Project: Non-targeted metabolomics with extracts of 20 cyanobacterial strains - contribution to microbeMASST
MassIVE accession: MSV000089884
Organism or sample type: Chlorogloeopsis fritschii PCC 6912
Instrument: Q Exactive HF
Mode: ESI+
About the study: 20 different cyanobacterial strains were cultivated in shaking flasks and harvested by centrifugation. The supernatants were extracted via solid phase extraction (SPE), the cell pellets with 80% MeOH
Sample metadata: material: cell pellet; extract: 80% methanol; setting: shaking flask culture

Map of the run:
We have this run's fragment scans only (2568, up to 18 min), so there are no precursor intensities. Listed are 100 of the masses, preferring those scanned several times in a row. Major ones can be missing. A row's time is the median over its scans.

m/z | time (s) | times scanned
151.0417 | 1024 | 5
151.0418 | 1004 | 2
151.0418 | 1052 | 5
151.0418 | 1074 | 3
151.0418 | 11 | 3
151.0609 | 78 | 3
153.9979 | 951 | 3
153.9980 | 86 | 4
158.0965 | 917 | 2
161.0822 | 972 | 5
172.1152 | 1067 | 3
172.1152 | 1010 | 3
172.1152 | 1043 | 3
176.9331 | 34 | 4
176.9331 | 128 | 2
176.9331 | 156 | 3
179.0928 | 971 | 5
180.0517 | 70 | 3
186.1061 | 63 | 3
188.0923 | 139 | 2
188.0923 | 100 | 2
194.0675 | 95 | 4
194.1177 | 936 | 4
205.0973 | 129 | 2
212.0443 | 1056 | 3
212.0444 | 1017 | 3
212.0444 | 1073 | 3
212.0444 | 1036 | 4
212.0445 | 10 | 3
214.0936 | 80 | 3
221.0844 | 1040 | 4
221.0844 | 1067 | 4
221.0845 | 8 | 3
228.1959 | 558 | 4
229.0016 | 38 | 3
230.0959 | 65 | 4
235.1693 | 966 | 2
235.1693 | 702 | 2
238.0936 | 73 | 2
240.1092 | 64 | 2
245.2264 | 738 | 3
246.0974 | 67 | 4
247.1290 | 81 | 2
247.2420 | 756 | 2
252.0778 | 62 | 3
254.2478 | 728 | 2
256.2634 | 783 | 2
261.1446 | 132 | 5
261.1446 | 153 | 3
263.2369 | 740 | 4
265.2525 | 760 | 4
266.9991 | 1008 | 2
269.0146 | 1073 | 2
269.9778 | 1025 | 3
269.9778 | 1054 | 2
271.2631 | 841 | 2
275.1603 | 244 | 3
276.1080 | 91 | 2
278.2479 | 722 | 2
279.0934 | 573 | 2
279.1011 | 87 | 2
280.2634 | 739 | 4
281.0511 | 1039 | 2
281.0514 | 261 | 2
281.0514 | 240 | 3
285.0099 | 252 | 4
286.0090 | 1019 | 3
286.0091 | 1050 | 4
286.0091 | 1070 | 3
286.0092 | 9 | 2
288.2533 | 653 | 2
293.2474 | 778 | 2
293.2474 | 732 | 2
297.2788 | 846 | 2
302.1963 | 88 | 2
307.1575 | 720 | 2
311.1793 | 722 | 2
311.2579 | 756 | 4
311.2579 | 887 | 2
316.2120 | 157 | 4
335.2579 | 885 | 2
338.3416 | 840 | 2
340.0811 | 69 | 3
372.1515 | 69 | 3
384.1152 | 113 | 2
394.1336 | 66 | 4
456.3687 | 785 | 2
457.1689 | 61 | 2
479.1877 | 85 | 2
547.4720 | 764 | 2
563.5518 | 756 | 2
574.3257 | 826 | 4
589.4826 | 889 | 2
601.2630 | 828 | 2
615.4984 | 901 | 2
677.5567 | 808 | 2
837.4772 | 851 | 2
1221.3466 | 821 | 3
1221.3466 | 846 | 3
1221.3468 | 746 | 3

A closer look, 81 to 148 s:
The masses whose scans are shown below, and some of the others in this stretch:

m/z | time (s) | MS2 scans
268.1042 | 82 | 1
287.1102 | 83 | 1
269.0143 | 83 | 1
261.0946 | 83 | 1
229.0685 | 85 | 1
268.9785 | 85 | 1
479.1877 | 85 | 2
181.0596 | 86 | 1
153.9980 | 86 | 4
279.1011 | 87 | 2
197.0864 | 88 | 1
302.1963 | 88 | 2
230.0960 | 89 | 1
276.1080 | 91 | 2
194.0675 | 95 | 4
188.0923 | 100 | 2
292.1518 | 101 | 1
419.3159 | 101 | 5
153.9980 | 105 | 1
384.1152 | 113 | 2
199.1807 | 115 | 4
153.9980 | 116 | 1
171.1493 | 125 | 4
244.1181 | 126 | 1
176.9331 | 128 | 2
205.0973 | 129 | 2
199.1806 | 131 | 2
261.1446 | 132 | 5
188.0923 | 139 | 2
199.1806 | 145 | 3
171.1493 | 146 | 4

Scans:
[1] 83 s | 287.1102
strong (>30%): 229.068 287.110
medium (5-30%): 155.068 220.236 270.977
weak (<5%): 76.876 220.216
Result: Best ion formula, uncertain: C11H20NaO7+.
Annotated peaks:
- 155.068 = C6H12NaO3+
- 229.068 = C8H14NaO6+ (loss of C3H6O)
- 287.110 = precursor

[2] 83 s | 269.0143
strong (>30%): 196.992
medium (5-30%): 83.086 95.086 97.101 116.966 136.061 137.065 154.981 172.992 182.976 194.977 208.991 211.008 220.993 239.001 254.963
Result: No formula scored well. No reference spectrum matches.

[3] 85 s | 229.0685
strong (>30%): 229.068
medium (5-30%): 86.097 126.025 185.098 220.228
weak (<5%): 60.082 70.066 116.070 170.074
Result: By mass alone: 70.066 C4H8N+. No formula scored well. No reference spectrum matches.

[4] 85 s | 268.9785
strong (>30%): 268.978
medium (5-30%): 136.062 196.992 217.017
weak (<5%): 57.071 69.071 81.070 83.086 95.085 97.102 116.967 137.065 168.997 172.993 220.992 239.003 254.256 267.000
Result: By mass alone: 57.071 C4H9+. No formula scored well. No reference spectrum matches.

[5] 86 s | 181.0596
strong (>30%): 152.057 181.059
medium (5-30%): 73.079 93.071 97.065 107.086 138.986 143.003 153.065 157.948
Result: Neutral losses: CO to 153.065. By mass alone: 97.065 C6H9O+. No formula scored well. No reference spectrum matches.

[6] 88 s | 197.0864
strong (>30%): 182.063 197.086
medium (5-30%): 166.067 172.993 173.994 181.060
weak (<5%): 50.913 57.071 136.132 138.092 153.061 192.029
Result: Best ion formula, uncertain: C7H10N5O2+. What was isolated is the M+1 isotope of that ion.

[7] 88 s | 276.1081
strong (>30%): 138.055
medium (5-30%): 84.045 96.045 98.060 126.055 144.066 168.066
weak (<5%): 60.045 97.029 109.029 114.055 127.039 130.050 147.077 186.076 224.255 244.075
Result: Likely N-Acetylmuramic Acid, CC(=O)NC1C(O)OC(CO)C(O)C1OC(C)C(=O)O (C11H19NO8, [M+H-H2O]+). Class: Organooxygen compounds.
Annotated peaks:
- 84.045 = C4H6NO+
- 96.045 = C5H6NO+
- 98.060 = C5H8NO+
- 109.029 = C6H5O2+
- 126.055 = C6H8NO2+
- 138.055 = C7H8NO2+
- 144.066 = C6H10NO3+
- 168.066 = C8H10NO3+
- 186.076 = C8H12NO4+ (loss of C3H6O3)
Structure candidates, most likely first:
- N-Acetylmuramic Acid, CC(=O)NC1C(O)OC(CO)C(O)C1OC(C)C(=O)O as [M+H-H2O]+, p=0.77
- CC(O)=NC1C2OCC(O2)C(O)C1OC(C)C(=O)O as [M+H]+, p=0.13
- something else, p=0.10

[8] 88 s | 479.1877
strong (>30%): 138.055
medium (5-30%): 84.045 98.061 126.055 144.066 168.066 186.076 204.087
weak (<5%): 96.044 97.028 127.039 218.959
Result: [M+H-H2O]+ of C19H32N2O13; probably (NAG)(NAM)-None, CC(=O)NC1C(OC2C(CO)OC(O)C(NC(C)=O)C2OC(C)C(=O)O)OC(CO)C(O)C1O or a near isomer. Class: Organooxygen compounds.
Annotated peaks:
- 84.045 = C4H6NO+
- 98.061 = C5H8NO+
- 126.055 = C6H8NO2+
- 138.055 = C7H8NO2+
- 144.066 = C6H10NO3+
- 168.066 = C8H10NO3+
- 186.076 = C8H12NO4+
- 204.087 = C8H14NO5+
Structure candidates, most likely first:
- (NAG)(NAM)-None, CC(=O)NC1C(OC2C(CO)OC(O)C(NC(C)=O)C2OC(C)C(=O)O)OC(CO)C(O)C1O as [M+H-H2O]+, p=0.48
- (NAG)(anNAM)-None, CC(=O)NC1C(OC2C3COC(O3)C(NC(C)=O)C2OC(C)C(=O)O)OC(CO)C(O)C1O as [M+H]+, p=0.07
- beta-MurNAc-(1->4)-GlcpNAc, CC(=O)NC1C(O)OC(CO)C(OC2OC(CO)C(O)C(OC(C)C(=O)O)C2NC(C)=O)C1O as [M+H-H2O]+, p=0.07
- CC(=O)NC1C(OC(=O)C(C)OC2C(O)C(CO)OC(O)C2NC(C)=O)OC(CO)C(O)C1O as [M+H-H2O]+, p=0.03
- something else, p=0.35

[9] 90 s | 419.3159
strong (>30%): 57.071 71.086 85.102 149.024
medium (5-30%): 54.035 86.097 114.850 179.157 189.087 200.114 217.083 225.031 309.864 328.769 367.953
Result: By mass alone: 86.097 C5H12N+, 85.102 C6H13+, 71.086 C5H11+, 57.071 C4H9+. No formula scored well. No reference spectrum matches.

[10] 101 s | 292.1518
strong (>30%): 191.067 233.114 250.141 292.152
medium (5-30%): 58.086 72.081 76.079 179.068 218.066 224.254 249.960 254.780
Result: Neutral losses: C2H2O to 250.141. By mass alone: 72.081 C4H10N+. No formula scored well. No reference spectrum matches.

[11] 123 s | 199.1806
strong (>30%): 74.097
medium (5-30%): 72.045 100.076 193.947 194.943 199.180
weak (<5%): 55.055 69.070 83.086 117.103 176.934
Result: C11H23N2O+; most likely C11H22N2O as [M+H]+. No structure assigned.
Annotated peaks:
- 72.045 = C3H6NO+
- 74.097 = C4H12N+
- 83.086 = C6H11+
- 100.076 = C5H10NO+ (loss of C6H13N)
- 199.180 = precursor
Structure candidates for C11H22N2O [M+H]+, most likely first:
- 3-cyclohexyl-1,1-diethylurea, CCN(CC)C(=O)NC1CCCCC1, p=0.20
- something else, p=0.80

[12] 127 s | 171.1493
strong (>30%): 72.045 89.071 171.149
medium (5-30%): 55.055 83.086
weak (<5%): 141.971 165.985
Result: C9H19N2O+; most likely C9H18N2O as [M+H]+. No structure assigned.
Annotated peaks:
- 55.055 = C4H7+
- 72.045 = C3H6NO+ (loss of C6H13N)
- 83.086 = C6H11+ (loss of C3H8N2O)
- 89.071 = C3H9N2O+ (loss of C6H10)
- 171.149 = precursor
Structure candidates for C9H18N2O [M+H]+, most likely first:
- 3-Cyclohexyl-1,1-dimethylurea, CN(C)C(=O)NC1CCCCC1, p=0.28
- something else, p=0.72

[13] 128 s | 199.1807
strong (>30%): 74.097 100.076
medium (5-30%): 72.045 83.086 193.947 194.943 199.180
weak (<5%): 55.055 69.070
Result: C11H23N2O+; most likely C11H22N2O as [M+H]+. No structure assigned. Class: Organic carbonic acids and derivatives.
Annotated peaks:
- 72.045 = C3H6NO+
- 74.097 = C4H12N+
- 83.086 = C6H11+
- 100.076 = C5H10NO+ (loss of C6H13N)
- 199.180 = precursor
Structure candidates for C11H22N2O [M+H]+, most likely first:
- 3-cyclohexyl-1,1-diethylurea, CCN(CC)C(=O)NC1CCCCC1, p=0.20
- something else, p=0.80

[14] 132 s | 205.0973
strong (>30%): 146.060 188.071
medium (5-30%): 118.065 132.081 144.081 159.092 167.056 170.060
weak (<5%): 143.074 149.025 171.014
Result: Level 2: Tryptophan | C11H12N2O2 | [M+H]+ | NC(Cc1c[nH]c2ccccc12)C(=O)O Ambiguous: O=C(O)CNCc1c[nH]c2ccccc12 fits too. (Indoles and derivatives).
Annotated peaks:
- 118.065 = C8H8N+ (loss of C3H5NO2)
- 132.081 = C9H10N+ (loss of C2H3NO2)
- 144.081 = C10H10N+ (loss of CH3NO2)
- 146.060 = C9H8NO+ (loss of C2H5NO)
- 159.092 = C10H11N2+ (loss of CH2O2)
- 170.060 = C11H8NO+ (loss of H2O + NH3)
- 188.071 = C11H10NO2+ (loss of NH3)

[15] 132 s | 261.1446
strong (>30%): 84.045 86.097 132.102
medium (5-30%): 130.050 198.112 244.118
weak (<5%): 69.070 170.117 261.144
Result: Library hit: gamma-Glutamylleucine; C11H20N2O5; [M+H]+; C(=O)(O)C(N)CCC(=O)NC(CC(C)C)C(=O)O. No standard was run, so an isomer is possible. (Organic acids and derivatives / Carboxylic acids and derivatives).
Annotated peaks:
- 84.045 = C4H6NO+
- 86.097 = C5H12N+
- 130.050 = C5H8NO3+
- 132.102 = C6H14NO2+
- 170.117 = C9H16NO2+ (loss of C2H5NO3)
- 198.112 = C10H16NO3+ (loss of CH5NO2)
- 244.118 = C11H18NO5+ (loss of NH3)
- 261.144 = precursor

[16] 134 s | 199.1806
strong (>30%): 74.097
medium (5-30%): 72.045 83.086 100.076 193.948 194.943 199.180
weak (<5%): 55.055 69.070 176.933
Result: C11H23N2O+; most likely C11H22N2O as [M+H]+. No structure assigned. Class: Organic carbonic acids and derivatives.
Annotated peaks:
- 72.045 = C3H6NO+
- 74.097 = C4H12N+
- 83.086 = C6H11+
- 100.076 = C5H10NO+ (loss of C6H13N)
- 199.180 = precursor
Structure candidates for C11H22N2O [M+H]+, most likely first:
- 3-cyclohexyl-1,1-diethylurea, CCN(CC)C(=O)NC1CCCCC1, p=0.20
- something else, p=0.80

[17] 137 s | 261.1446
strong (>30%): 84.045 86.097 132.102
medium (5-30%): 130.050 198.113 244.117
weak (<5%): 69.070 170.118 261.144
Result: C11H20N2O5, seen as [M+H]+. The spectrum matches gamma-Glutamylleucine, CC(C)CC(NC(=O)CCC(N)C(=O)O)C(=O)O (MSI level 2). Isomers are not excluded. Class: Organic acids and derivatives / Carboxylic acids and derivatives.
Annotated peaks:
- 84.045 = C4H6NO+
- 86.097 = C5H12N+
- 130.050 = C5H8NO3+
- 132.102 = C6H14NO2+
- 170.118 = C9H16NO2+ (loss of C2H5NO3)
- 198.113 = C10H16NO3+ (loss of CH5NO2)
- 261.144 = precursor

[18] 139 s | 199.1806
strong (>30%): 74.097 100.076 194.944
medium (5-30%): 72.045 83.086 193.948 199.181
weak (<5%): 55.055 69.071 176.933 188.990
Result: C11H23N2O+; most likely C11H22N2O as [M+H]+. No structure assigned.
Annotated peaks:
- 72.045 = C3H6NO+
- 74.097 = C4H12N+
- 83.086 = C6H11+
- 100.076 = C5H10NO+ (loss of C6H13N)
- 199.181 = precursor
Structure candidates for C11H22N2O [M+H]+, most likely first:
- 3-cyclohexyl-1,1-diethylurea, CCN(CC)C(=O)NC1CCCCC1, p=0.20
- something else, p=0.80

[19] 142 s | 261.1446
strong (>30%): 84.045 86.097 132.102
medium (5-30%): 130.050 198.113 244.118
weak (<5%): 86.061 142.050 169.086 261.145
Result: [M+H]+ of gamma-Glutamylleucine (C11H20N2O5); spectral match. NC(CCC(=O)NC(CC(C)C)C(=O)O)C(=O)O Regioisomers cannot be ruled out by MS2. Compound class: Carboxylic acids and derivatives.
Annotated peaks:
- 84.045 = C4H6NO+
- 86.061 = C4H8NO+
- 86.097 = C5H12N+
- 130.050 = C5H8NO3+
- 132.102 = C6H14NO2+
- 142.050 = C6H8NO3+
- 169.086 = C9H13O3+ (loss of C2H8N2O2)
- 198.113 = C10H16NO3+ (loss of CH5NO2)
- 244.118 = C11H18NO5+ (loss of NH3)
- 261.145 = precursor

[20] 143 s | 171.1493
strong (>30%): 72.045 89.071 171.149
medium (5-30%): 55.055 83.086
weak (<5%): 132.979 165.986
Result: C9H19N2O+; most likely C9H18N2O as [M+H]+. No structure assigned.
Annotated peaks:
- 55.055 = C4H7+
- 72.045 = C3H6NO+ (loss of C6H13N)
- 83.086 = C6H11+ (loss of C3H8N2O)
- 89.071 = C3H9N2O+ (loss of C6H10)
- 171.149 = precursor
Structure candidates for C9H18N2O [M+H]+, most likely first:
- 3-Cyclohexyl-1,1-dimethylurea, CN(C)C(=O)NC1CCCCC1, p=0.28
- something else, p=0.72

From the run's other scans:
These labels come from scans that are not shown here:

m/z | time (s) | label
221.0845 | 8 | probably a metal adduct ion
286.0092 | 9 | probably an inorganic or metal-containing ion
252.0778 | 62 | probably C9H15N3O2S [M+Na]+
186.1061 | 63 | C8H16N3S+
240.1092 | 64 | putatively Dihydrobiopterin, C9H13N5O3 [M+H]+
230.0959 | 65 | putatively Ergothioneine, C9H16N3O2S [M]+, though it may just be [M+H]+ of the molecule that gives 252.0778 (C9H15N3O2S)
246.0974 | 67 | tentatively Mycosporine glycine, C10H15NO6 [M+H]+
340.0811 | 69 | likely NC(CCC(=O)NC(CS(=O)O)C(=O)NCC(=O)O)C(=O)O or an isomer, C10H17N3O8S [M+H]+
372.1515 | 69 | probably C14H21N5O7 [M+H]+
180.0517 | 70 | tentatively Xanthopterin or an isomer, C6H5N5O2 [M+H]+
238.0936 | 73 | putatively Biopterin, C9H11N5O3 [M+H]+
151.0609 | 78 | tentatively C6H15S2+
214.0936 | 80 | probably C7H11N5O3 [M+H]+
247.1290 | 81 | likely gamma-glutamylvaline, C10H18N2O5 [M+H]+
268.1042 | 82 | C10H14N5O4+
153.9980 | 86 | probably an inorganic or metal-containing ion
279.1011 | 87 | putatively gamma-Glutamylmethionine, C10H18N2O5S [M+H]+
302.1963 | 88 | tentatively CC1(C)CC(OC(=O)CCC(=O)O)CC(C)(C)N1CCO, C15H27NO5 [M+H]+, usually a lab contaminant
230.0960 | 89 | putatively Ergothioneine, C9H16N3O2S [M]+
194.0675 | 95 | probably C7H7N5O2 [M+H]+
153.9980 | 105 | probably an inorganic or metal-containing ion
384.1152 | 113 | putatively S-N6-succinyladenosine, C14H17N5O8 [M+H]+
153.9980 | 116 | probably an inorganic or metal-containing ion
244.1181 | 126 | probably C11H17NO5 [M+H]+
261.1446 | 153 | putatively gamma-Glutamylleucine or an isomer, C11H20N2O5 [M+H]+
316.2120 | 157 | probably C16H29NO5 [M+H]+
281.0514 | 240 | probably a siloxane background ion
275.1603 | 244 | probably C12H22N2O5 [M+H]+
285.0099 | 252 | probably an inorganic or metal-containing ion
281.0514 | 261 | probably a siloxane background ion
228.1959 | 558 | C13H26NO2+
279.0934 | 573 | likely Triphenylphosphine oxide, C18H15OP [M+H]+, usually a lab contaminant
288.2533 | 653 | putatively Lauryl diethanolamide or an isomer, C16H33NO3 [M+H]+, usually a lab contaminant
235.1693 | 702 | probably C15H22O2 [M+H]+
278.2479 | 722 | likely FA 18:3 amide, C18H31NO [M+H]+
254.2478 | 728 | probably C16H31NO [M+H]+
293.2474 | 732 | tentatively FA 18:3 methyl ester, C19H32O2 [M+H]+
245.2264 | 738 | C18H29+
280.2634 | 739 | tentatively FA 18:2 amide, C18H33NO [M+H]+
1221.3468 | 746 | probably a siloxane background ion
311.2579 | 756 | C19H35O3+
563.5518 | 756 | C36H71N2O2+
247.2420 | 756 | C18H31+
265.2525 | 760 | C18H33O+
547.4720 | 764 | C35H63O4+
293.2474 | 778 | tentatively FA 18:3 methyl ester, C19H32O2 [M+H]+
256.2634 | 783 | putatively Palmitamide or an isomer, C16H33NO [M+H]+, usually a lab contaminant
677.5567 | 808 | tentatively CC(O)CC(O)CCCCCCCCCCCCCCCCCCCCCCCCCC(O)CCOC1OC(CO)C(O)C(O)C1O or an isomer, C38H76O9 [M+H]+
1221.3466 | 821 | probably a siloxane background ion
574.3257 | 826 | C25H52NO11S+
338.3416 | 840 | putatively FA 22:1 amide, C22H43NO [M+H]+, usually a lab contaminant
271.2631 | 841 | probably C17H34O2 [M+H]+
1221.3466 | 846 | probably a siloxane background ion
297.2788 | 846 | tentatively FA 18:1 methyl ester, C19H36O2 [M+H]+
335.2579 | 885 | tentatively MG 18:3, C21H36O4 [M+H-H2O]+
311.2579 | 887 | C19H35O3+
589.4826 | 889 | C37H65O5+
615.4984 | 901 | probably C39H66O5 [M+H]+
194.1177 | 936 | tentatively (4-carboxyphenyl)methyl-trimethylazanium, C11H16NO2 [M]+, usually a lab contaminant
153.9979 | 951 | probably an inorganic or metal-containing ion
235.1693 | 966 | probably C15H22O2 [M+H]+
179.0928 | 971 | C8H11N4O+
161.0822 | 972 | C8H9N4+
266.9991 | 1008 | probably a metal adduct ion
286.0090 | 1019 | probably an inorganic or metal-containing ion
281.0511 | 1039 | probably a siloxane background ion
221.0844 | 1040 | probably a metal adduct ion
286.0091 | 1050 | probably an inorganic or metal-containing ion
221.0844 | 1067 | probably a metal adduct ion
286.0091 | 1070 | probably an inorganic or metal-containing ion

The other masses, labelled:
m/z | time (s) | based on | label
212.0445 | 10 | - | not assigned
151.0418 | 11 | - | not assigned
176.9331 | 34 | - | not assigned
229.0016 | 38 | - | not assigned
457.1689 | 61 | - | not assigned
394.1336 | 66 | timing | probably [M+Na]+ of the molecule that gives 372.1515 (C14H21N5O7)
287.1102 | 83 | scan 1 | tentatively C11H20NaO7+
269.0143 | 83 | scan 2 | not assigned
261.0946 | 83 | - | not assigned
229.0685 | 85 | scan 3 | not assigned
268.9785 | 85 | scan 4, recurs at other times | not assigned (perhaps background, or a peak's tail)
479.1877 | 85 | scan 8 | likely (NAG)(NAM)-None or an isomer, C19H32N2O13 [M+H-H2O]+
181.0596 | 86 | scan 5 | not assigned
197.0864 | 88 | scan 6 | perhaps an isotope peak of C7H10N5O2+
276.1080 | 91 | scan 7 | likely N-Acetylmuramic Acid, C11H19NO8 [M+H-H2O]+
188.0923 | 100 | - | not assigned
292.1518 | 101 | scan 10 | not assigned
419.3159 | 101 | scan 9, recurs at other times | not assigned (perhaps background, or a peak's tail)
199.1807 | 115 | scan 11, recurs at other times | probably C11H22N2O [M+H]+ (perhaps background, or a peak's tail)
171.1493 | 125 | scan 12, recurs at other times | probably C9H18N2O [M+H]+ (perhaps background, or a peak's tail)
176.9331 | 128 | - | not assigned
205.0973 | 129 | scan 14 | putatively Tryptophan or an isomer, C11H12N2O2 [M+H]+
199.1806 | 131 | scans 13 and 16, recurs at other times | probably C11H22N2O [M+H]+ (perhaps background, or a peak's tail)
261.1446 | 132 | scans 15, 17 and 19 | putatively gamma-Glutamylleucine or an isomer, C11H20N2O5 [M+H]+
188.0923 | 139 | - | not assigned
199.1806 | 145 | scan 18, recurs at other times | probably C11H22N2O [M+H]+ (perhaps background, or a peak's tail)
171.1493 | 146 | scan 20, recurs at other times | probably C9H18N2O [M+H]+ (perhaps background, or a peak's tail)
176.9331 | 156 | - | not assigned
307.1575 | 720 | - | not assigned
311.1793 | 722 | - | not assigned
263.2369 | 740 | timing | probably [M+H-NH3]+ of the molecule that gives 280.2634 (tentatively FA 18:2 amide)
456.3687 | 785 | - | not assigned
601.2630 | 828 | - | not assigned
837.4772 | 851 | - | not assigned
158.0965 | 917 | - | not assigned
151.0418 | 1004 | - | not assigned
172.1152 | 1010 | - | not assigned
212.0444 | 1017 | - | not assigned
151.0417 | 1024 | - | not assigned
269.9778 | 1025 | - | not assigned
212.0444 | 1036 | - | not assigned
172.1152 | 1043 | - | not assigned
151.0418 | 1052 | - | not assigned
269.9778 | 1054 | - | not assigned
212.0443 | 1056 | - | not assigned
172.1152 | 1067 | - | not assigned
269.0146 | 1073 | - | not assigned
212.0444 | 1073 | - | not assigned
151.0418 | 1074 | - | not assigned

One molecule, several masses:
- At 69 s, 2 masses probably come from one molecule, C14H21N5O7: 372.1515 [M+H]+ and 394.1336 [M+Na]+.
- At 739 s, 2 masses probably come from one molecule, tentatively FA 18:2 amide (C18H33NO): 280.2634 [M+H]+ and 263.2369 [M+H-NH3]+.